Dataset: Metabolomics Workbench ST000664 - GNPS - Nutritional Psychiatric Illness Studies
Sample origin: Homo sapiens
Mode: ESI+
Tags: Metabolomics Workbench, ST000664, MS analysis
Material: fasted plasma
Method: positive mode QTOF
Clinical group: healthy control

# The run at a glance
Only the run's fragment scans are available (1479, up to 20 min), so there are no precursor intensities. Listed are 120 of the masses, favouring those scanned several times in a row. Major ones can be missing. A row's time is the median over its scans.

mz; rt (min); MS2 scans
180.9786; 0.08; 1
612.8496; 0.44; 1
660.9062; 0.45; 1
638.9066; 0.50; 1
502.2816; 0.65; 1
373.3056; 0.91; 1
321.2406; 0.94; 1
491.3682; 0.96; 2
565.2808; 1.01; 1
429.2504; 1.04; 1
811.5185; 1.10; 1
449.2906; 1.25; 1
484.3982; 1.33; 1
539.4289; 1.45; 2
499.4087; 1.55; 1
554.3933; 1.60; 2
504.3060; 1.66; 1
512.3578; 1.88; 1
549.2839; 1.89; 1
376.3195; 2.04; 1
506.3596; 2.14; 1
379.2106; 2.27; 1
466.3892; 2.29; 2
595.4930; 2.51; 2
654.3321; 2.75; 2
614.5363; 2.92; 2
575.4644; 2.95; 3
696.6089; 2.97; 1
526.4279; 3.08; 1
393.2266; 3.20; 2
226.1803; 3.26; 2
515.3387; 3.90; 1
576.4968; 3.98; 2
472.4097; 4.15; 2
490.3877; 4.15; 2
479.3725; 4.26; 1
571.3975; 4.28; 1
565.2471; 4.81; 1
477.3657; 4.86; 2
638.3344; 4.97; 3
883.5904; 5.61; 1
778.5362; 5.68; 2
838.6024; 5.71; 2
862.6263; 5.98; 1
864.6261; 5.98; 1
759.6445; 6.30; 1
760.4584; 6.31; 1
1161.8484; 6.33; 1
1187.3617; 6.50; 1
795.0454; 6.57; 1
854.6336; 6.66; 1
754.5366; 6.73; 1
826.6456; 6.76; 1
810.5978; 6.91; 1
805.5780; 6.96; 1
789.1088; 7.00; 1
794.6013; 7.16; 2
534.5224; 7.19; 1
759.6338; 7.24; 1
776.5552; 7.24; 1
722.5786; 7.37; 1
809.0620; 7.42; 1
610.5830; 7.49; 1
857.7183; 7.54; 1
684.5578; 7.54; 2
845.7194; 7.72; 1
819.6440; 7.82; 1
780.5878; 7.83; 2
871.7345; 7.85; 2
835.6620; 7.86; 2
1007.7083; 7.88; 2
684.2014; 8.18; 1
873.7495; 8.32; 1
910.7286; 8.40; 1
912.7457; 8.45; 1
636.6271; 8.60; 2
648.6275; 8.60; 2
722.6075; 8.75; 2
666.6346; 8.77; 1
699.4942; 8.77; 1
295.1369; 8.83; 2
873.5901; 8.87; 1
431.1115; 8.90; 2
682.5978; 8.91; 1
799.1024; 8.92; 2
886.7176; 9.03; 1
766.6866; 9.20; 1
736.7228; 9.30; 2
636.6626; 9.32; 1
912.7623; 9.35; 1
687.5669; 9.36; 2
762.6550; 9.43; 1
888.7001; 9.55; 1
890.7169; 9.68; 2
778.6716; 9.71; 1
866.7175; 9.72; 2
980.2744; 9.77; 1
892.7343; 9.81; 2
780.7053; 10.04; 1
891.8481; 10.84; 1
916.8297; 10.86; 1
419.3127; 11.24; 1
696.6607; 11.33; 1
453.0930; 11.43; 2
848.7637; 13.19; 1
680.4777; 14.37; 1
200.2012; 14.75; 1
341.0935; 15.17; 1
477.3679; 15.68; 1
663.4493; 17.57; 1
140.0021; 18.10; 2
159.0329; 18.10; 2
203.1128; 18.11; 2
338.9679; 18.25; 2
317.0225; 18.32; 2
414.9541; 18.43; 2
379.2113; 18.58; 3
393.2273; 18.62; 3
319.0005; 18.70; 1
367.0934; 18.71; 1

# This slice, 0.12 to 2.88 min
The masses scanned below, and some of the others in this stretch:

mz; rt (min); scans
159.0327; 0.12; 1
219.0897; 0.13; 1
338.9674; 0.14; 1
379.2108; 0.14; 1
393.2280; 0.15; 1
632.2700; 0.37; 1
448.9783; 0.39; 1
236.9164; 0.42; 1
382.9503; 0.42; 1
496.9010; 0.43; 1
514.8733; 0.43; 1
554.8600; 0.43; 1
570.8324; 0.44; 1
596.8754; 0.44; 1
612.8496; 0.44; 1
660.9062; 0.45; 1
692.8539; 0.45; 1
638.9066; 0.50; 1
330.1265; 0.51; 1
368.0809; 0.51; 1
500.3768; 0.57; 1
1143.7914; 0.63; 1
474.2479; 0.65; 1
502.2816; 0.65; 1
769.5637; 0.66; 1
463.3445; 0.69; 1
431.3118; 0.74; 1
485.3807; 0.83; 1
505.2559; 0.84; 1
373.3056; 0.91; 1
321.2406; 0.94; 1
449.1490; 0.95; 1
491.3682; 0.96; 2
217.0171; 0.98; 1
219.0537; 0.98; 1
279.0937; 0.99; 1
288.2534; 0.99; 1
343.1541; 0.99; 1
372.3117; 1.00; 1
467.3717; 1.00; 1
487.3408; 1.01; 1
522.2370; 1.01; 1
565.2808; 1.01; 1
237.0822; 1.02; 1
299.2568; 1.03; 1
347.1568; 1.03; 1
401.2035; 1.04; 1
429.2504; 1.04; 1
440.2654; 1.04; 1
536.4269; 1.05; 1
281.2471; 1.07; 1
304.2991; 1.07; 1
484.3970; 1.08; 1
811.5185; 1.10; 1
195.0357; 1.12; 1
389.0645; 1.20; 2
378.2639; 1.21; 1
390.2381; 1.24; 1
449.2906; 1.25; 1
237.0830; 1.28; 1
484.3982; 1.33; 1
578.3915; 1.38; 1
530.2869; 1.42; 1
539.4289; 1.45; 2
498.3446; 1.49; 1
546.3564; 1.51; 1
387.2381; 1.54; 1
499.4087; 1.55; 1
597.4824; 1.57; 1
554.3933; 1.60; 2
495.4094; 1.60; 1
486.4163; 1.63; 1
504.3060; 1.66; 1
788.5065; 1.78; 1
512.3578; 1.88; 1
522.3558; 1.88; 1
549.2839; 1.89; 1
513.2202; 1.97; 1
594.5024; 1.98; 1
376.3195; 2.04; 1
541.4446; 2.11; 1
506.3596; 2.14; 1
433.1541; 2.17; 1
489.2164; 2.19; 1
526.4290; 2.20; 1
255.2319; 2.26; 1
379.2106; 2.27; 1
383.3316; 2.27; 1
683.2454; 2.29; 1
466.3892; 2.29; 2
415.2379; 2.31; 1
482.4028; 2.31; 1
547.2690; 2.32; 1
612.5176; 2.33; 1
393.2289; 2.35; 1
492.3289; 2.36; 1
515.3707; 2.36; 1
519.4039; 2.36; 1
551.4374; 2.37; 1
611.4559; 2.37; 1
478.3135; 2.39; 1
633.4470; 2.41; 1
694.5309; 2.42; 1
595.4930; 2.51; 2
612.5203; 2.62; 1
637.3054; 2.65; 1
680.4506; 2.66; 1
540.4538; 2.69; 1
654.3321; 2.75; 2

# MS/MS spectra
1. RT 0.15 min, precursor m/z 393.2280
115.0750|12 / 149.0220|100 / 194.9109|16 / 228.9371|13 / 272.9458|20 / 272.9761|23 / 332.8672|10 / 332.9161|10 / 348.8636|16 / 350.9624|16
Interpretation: Best ion formula, uncertain: C22H33O6+. A better scan would help confirm this.

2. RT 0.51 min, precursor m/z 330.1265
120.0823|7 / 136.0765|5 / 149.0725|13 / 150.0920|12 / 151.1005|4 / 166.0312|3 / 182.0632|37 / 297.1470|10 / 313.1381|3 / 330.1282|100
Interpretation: C17H19N3O2S, seen as [M+H]+; assigned to Ufiprazole, COc1ccc2nc(SCc3ncc(C)c(OC)c3C)[nH]c2c1.
Assigned peaks: 136.0765 C8H10NO+ (*c1ncc(C)c(OC)c1C); 150.0920 C9H12NO+ (*Cc1ncc(C)c(OC)c1C); 151.1005 C9H13NO+•; 166.0312 C8H8NOS+ loss of C9H12N2O; 182.0632 C9H12NOS+ (*SCc1ncc(C)c(OC)c1C); 297.1470 C17H19N3O2+•; 330.1282 precursor
Ranked candidates for C17H19N3O2S [M+H]+: 91% Ufiprazole, COc1ccc2nc(SCc3ncc(C)c(OC)c3C)[nH]c2c1; 9% none of these

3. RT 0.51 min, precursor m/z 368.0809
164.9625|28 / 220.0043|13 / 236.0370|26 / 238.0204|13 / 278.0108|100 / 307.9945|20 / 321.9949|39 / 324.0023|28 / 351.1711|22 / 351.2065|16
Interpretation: Elutes with scan 2, and the two masses fit one molecule, C17H19N3O2S, as [M+H]+ there and [M+K]+ here. That would make the ion C17H19KN3O2S+.

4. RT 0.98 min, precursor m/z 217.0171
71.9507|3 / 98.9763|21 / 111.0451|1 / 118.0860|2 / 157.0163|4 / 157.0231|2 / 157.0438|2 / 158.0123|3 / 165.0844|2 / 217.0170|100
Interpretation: Reads as iron adduct ion (FeC10H11NO+).

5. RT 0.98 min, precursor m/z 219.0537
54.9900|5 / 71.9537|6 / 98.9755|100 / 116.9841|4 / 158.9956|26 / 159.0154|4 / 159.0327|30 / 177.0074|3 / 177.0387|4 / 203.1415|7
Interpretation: Likely metal adduct ion.

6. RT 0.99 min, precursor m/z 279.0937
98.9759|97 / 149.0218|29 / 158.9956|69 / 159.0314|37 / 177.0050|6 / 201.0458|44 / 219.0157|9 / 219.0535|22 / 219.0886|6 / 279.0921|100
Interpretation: The ion is C18H16OP+. Much of the strong signal is not assigned to this ion.

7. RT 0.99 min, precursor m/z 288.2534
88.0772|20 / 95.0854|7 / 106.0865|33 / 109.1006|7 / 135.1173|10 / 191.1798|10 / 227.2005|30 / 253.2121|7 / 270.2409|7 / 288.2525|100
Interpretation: Likely Lauryl diethanolamide, CCCCCCCCCCCC(=O)N(CCO)CCO or a close isomer (C16H33NO3, [M+H]+).
Assigned peaks: 95.0854 C7H11+; 106.0865 C4H12NO2+ loss of C12H22O; 109.1006 C8H13+; 135.1173 C10H15+; 191.1798 C14H23+; 227.2005 C14H27O2+ loss of C2H7NO; 288.2525 precursor

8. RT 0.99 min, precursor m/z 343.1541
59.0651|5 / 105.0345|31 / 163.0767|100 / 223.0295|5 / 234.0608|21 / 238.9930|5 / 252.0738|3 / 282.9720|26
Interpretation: [M+H]+ of C20H22O5; best candidate, uncertain: Di(propylene glycol) dibenzoate, CC(COCC(C)OC(=O)c1ccccc1)OC(=O)c1ccccc1. A better scan would help confirm this.
Assigned peaks: 105.0345 C7H5O+; 163.0767 C10H11O2+ loss of C10H12O3
Ranked candidates for C20H22O5 [M+H]+: 56% Di(propylene glycol) dibenzoate, CC(COCC(C)OC(=O)c1ccccc1)OC(=O)c1ccccc1; 10% 2-(2-benzoyloxypropoxy)propyl benzoate, CC(COC(=O)c1ccccc1)OCC(C)OC(=O)c1ccccc1; 9% 3-(3-benzoyloxypropoxy)propyl benzoate, O=C(OCCCOCCCOC(=O)c1ccccc1)c1ccccc1; 8% 2-(1-benzoyloxypropan-2-yloxy)propyl benzoate, CC(COC(=O)c1ccccc1)OC(C)COC(=O)c1ccccc1; 17% none of these

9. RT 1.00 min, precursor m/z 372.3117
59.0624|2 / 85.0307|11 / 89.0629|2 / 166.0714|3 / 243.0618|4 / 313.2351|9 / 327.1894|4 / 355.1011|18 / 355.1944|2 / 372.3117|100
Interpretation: Best ion formula, uncertain: C21H42NO4+.

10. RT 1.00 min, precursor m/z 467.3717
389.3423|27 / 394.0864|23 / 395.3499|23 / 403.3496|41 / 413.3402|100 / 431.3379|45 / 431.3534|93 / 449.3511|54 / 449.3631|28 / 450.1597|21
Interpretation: Best ion formula, uncertain: C28H51O5+.
Assigned peaks: 389.3423 C26H45O2+ loss of C2H6O3; 395.3499 C25H47O3+ loss of C3H4O2; 413.3402 C28H45O2+ loss of 3 H2O; 431.3534 C28H47O3+ loss of 2 H2O; 449.3631 C28H49O4+ loss of H2O
Ranked candidates for C28H50O5 [M+H]+: 15% CC(C)C(C)CCC(C)C1CC(O)C2C3C(O)C(O)C4(O)CC(O)CCC4(C)C3CCC12C; 7% CC(CCC(C)C(C)(O)CO)C1CCC2C3CC(O)C4(O)CC(O)CCC4(C)C3CCC12C; 6% CC(C)C(C)CCC(C)C1CC(O)C2C3CC(O)C4(O)CC(O)CCC4(C)C3C(O)CC12C; 3% CC(C)C(C)CCC(C)C1CCC2C3CC(O)C4(O)CC(O)CC(O)C4(C)C3C(O)CC12C; 69% none of these

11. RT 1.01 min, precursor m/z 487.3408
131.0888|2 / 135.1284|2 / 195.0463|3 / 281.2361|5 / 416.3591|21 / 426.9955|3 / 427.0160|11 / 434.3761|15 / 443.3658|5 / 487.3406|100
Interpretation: Best ion formula, uncertain: C28H48NaO5+. This ion alone may not settle the call.

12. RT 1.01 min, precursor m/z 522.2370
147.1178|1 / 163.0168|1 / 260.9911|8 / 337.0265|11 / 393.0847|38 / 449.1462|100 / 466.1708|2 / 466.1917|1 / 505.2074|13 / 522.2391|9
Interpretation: Candidate ion formulas, none certain: C23H40NO10S+ 0.10.

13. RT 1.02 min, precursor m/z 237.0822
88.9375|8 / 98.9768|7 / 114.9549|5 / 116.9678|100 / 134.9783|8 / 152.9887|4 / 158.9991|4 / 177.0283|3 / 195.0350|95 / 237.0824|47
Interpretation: Likely inorganic or metal-containing ion.

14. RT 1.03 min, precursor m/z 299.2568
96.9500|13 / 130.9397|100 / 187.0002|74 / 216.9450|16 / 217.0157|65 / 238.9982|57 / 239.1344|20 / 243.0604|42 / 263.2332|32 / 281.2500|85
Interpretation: Best ion formula, uncertain: C18H35O3+. Much of the strong signal is not assigned to this ion.

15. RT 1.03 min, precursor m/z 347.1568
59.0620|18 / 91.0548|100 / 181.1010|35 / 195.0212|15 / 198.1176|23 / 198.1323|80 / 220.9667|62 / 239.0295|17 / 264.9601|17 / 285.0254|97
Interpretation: By mass alone: 91.0548 C7H7+. Possible markers: 91.0548 (benzyl or tropylium).

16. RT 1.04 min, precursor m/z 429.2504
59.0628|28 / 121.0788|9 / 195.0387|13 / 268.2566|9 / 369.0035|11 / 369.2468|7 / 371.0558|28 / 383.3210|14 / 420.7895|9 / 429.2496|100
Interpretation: Not annotated.

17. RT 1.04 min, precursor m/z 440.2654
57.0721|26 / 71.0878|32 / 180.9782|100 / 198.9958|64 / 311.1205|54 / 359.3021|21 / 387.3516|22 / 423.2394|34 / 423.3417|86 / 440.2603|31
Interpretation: Best ion formula, uncertain: C20H42NO7S+.

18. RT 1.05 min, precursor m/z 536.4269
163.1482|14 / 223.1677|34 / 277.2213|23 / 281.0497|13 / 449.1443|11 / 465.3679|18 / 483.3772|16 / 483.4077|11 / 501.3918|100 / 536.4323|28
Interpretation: Best ion formula, uncertain: C32H58NO5+. A better scan would help confirm this.
Assigned peaks: 163.1482 C12H19+; 501.3918 C32H53O4+ loss of H2O + NH3; 536.4323 precursor

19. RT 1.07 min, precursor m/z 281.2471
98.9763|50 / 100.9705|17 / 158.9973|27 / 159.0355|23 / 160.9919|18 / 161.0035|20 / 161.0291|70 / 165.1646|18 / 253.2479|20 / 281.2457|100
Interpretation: Best ion formula, uncertain: C18H33O2+.

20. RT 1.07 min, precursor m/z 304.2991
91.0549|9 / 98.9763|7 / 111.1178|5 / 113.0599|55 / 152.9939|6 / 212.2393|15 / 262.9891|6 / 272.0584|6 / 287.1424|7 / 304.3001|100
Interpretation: Best ion formula, uncertain: C21H38N+.

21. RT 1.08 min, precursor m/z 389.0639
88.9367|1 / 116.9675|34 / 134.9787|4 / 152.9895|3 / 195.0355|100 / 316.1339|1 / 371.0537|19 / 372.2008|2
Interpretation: Possibly a dimer of the ion at 195.0355. Losses from the precursor: H2O to 371.0537.

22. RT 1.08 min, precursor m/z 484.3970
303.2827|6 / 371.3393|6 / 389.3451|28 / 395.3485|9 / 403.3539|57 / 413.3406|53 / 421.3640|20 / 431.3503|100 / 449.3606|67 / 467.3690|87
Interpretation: Best ion formula, uncertain: C28H54NO5+.
Assigned peaks: 389.3451 C26H45O2+; 413.3406 C28H45O2+; 431.3503 C28H47O3+ loss of 2 H2O + NH3; 449.3606 C28H49O4+ loss of H2O + NH3

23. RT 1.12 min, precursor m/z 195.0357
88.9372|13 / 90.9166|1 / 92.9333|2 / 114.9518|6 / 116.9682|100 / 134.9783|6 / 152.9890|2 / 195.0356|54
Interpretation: Likely inorganic or metal-containing ion.

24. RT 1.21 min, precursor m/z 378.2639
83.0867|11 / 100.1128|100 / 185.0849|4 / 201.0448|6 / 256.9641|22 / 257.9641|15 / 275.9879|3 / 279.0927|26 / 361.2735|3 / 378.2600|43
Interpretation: Ion C22H36NO4+, likely [M+H]+ of C22H35NO4; structure open.
Assigned peaks: 83.0867 C6H11+; 100.1128 C6H14N+

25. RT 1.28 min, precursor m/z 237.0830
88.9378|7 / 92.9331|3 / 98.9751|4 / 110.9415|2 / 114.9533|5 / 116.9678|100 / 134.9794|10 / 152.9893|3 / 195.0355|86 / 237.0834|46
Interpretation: Likely inorganic or metal-containing ion.

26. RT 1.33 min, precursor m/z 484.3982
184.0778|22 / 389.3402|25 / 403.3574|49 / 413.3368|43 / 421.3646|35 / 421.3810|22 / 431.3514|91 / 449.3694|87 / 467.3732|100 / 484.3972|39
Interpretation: Losses from the precursor: NH3 to 467.3732.

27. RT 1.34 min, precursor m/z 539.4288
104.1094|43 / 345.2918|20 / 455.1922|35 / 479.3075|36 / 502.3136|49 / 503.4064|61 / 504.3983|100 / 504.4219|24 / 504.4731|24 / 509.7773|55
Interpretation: Best ion formula, uncertain: C32H59O6+.

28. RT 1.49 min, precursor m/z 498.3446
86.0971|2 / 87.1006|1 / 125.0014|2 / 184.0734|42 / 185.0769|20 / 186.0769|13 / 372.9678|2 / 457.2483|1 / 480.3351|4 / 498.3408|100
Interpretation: Best ion formula, uncertain: C24H51NO7P+. What was isolated is the M+2 isotope of that ion.

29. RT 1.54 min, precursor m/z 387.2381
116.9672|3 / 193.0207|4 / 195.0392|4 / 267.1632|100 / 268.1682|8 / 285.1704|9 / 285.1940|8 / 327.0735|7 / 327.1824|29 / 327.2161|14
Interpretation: Candidate ion formulas, none certain: C21H31N4O3+ 0.11.

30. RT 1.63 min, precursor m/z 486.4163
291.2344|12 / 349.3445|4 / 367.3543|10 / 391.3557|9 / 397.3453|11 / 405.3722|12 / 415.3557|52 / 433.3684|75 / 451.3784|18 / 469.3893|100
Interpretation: Candidate ion formulas, none certain: C28H56NO5+ 0.55. The first would be C28H52O5 as [M+NH4]+. If C28H56NO5+: assigned ions: 469.3893 C28H53O5+, 451.3784 C28H51O4+, 433.3684 C28H49O3+, 415.3557 C28H47O2+, 405.3722 C27H49O2+, 397.3453 C28H45O+, 391.3557 C26H47O2+, 349.3445 C24H45O+.

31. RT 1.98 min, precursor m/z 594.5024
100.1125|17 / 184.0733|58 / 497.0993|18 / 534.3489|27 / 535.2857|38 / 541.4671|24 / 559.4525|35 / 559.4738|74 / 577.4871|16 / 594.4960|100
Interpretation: By mass alone: 100.1125 C6H14N+.

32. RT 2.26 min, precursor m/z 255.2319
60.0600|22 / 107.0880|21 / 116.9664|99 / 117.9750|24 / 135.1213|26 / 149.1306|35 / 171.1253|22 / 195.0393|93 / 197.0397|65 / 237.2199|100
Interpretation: Ion C16H31O2+, likely [M+H]+ of C16H30O2; structure open. Much of the strong signal is not assigned to this ion.

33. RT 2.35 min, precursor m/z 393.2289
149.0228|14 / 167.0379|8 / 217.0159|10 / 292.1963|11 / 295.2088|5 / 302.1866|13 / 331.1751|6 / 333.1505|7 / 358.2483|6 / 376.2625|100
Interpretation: Best ion formula, uncertain: C22H33O6+. A better scan would help confirm this.

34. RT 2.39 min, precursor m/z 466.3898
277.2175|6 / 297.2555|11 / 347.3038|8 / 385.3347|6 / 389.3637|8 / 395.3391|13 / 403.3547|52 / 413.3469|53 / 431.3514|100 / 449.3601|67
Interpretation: A weak lead: FA 28:4;O2, C28H48O4, [M+NH4]+.
Assigned peaks: 277.2175 C18H29O2+ loss of C10H23NO2; 389.3637 C23H49O4+ loss of C5H3N; 403.3547 C27H47O2+ loss of CH5NO2; 431.3514 C28H47O3+ loss of H2O + NH3; 449.3601 C28H49O4+ loss of NH3

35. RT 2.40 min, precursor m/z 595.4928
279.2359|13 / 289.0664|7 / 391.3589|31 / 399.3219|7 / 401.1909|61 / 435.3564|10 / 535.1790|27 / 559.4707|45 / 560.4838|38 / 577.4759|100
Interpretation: Best ion formula, uncertain: C36H67O6+.

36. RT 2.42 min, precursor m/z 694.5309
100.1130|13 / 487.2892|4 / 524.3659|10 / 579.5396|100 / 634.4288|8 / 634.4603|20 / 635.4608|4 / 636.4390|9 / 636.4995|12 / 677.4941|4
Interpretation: Best ion formula, uncertain: C37H77NO8P+. A better scan would help confirm this.

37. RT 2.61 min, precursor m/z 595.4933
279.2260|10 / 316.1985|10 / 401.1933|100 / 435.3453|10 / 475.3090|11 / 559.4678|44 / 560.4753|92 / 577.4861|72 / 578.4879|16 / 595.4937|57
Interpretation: The ion is C36H67O6+. A better scan would help confirm this.

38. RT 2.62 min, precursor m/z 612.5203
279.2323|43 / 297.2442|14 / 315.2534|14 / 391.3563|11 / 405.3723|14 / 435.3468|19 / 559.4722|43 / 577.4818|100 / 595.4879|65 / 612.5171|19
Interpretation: Ion C36H70NO6+, likely [M+NH4]+ of C36H66O6; structure open.
Assigned peaks: 279.2323 C18H31O2+; 297.2442 C18H33O3+; 315.2534 C18H35O4+; 391.3563 C26H47O2+; 405.3723 C27H49O2+; 559.4722 C36H63O4+ loss of 2 H2O + NH3; 577.4818 C36H65O5+ loss of H2O + NH3; 612.5171 precursor

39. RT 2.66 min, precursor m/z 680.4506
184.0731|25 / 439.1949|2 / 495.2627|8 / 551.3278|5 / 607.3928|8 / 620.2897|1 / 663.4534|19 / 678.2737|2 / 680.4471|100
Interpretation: The ion is C34H67NO10P+.
Assigned peaks: 184.0731 C5H15NO4P+; 680.4471 precursor

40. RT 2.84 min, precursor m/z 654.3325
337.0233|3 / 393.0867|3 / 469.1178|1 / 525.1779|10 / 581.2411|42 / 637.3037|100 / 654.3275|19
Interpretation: [M+NH4]+ of C33H50O8P2; best candidate, uncertain: CC(C)(C)c1ccc(OP2(=O)OCC3(CO2)COP(=O)(Oc2ccc(C(C)(C)C)cc2C(C)(C)C)OC3)c(C(C)(C)C)c1.
Assigned peaks: 525.1779 C25H35O8P2+ loss of C8H19N; 581.2411 C29H43O8P2+ loss of C4H11N; 637.3037 C33H51O8P2+ loss of NH3; 654.3275 precursor
Ranked candidates for C33H50O8P2 [M+NH4]+: 55% CC(C)(C)c1ccc(OP2(=O)OCC3(CO2)COP(=O)(Oc2ccc(C(C)(C)C)cc2C(C)(C)C)OC3)c(C(C)(C)C)c1; 45% none of these

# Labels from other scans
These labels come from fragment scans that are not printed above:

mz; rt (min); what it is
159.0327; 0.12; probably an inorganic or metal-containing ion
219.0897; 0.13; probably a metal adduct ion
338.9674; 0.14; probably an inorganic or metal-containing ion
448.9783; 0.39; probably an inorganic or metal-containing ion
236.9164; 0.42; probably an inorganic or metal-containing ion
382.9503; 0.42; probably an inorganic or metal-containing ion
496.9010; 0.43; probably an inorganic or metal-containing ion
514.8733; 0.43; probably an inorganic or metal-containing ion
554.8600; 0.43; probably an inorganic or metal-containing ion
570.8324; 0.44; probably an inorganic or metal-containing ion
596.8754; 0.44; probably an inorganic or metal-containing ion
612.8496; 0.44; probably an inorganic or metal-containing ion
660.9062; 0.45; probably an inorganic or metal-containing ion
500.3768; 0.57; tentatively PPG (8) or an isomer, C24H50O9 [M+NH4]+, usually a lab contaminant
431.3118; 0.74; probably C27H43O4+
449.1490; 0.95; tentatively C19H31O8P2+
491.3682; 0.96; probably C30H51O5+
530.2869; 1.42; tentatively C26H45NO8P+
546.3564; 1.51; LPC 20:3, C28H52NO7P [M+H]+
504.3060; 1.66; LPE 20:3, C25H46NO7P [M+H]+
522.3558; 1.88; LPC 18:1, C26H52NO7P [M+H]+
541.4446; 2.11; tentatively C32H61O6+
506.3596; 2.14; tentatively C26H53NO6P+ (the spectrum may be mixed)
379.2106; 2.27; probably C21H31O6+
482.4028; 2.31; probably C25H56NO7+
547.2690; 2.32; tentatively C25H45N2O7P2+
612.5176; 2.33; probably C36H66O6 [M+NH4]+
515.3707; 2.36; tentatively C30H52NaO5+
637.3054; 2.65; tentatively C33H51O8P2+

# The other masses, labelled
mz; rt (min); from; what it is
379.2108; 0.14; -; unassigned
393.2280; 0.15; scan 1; tentatively C22H33O6+
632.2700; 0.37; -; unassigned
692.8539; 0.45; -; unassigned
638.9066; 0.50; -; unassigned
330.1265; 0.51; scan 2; Ufiprazole, C17H19N3O2S [M+H]+
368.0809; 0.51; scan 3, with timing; probably [M+K]+ of the molecule that gives 330.1265 (Ufiprazole)
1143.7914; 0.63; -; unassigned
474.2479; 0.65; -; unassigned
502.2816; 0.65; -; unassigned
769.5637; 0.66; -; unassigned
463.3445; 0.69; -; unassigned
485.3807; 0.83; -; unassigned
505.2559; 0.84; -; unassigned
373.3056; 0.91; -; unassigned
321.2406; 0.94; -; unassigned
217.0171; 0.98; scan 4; probably an iron adduct ion
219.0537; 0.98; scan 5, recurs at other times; probably a metal adduct ion (perhaps background, or a peak's tail)
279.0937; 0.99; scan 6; probably C18H16OP+ (the spectrum may be mixed)
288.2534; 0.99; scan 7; likely Lauryl diethanolamide or an isomer, C16H33NO3 [M+H]+, usually a lab contaminant
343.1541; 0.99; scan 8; tentatively Di(propylene glycol) dibenzoate, C20H22O5 [M+H]+, usually a lab contaminant
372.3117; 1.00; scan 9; tentatively C21H42NO4+
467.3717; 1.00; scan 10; tentatively C28H51O5+
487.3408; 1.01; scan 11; tentatively C28H48NaO5+
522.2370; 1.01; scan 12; unassigned
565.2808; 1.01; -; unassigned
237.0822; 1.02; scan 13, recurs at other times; probably an inorganic or metal-containing ion (perhaps background, or a peak's tail)
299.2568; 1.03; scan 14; tentatively C18H35O3+ (the spectrum may be mixed)
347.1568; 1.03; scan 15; unassigned
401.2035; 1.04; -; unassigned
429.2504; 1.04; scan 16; unassigned
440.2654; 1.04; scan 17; tentatively C20H42NO7S+
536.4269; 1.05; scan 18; tentatively C32H58NO5+
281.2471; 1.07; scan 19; tentatively C18H33O2+
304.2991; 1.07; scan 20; tentatively C21H38N+
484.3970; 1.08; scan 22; tentatively C28H54NO5+
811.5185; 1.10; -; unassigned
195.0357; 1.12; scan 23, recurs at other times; probably an inorganic or metal-containing ion (perhaps background, or a peak's tail)
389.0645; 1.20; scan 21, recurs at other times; unassigned (perhaps background, or a peak's tail)
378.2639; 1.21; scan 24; probably C22H35NO4 [M+H]+
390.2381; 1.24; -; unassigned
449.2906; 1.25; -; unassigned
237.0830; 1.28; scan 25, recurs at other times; probably an inorganic or metal-containing ion (perhaps background, or a peak's tail)
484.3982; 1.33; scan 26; unassigned
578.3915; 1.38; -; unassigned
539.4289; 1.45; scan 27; tentatively C32H59O6+
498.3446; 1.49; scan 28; perhaps an isotope peak of C24H51NO7P+
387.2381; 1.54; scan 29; unassigned
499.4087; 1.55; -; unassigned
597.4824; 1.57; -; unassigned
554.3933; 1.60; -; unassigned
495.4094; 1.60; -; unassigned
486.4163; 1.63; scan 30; unassigned
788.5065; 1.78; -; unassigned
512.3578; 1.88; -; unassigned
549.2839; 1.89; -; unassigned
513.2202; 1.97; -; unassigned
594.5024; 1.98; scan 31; unassigned
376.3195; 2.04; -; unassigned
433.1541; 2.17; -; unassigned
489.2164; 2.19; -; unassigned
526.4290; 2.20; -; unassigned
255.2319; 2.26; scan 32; probably C16H30O2 [M+H]+ (the spectrum may be mixed)
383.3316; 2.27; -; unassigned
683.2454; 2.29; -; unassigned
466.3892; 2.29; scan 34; tentatively FA 28:4;O2, C28H48O4 [M+NH4]+
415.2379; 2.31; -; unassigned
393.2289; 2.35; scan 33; tentatively C22H33O6+
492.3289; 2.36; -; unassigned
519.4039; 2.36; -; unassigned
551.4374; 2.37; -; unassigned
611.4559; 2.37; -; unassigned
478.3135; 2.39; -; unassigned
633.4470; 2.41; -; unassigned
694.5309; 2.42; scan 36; tentatively C37H77NO8P+
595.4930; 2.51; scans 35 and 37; tentatively C36H67O6+
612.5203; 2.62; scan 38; probably C36H66O6 [M+NH4]+
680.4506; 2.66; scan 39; C34H67NO10P+
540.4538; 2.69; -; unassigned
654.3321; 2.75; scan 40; tentatively CC(C)(C)c1ccc(OP2(=O)OCC3(CO2)COP(=O)(Oc2ccc(C(C)(C)C)cc2C(C)(C)C)OC3)c(C(C)(C)C)c1, C33H50O8P2 [M+NH4]+, usually a lab contaminant

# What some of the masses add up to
- At 0.51 min, 2 masses probably come from one molecule, Ufiprazole (C17H19N3O2S): 330.1265 [M+H]+ and 368.0809 [M+K]+.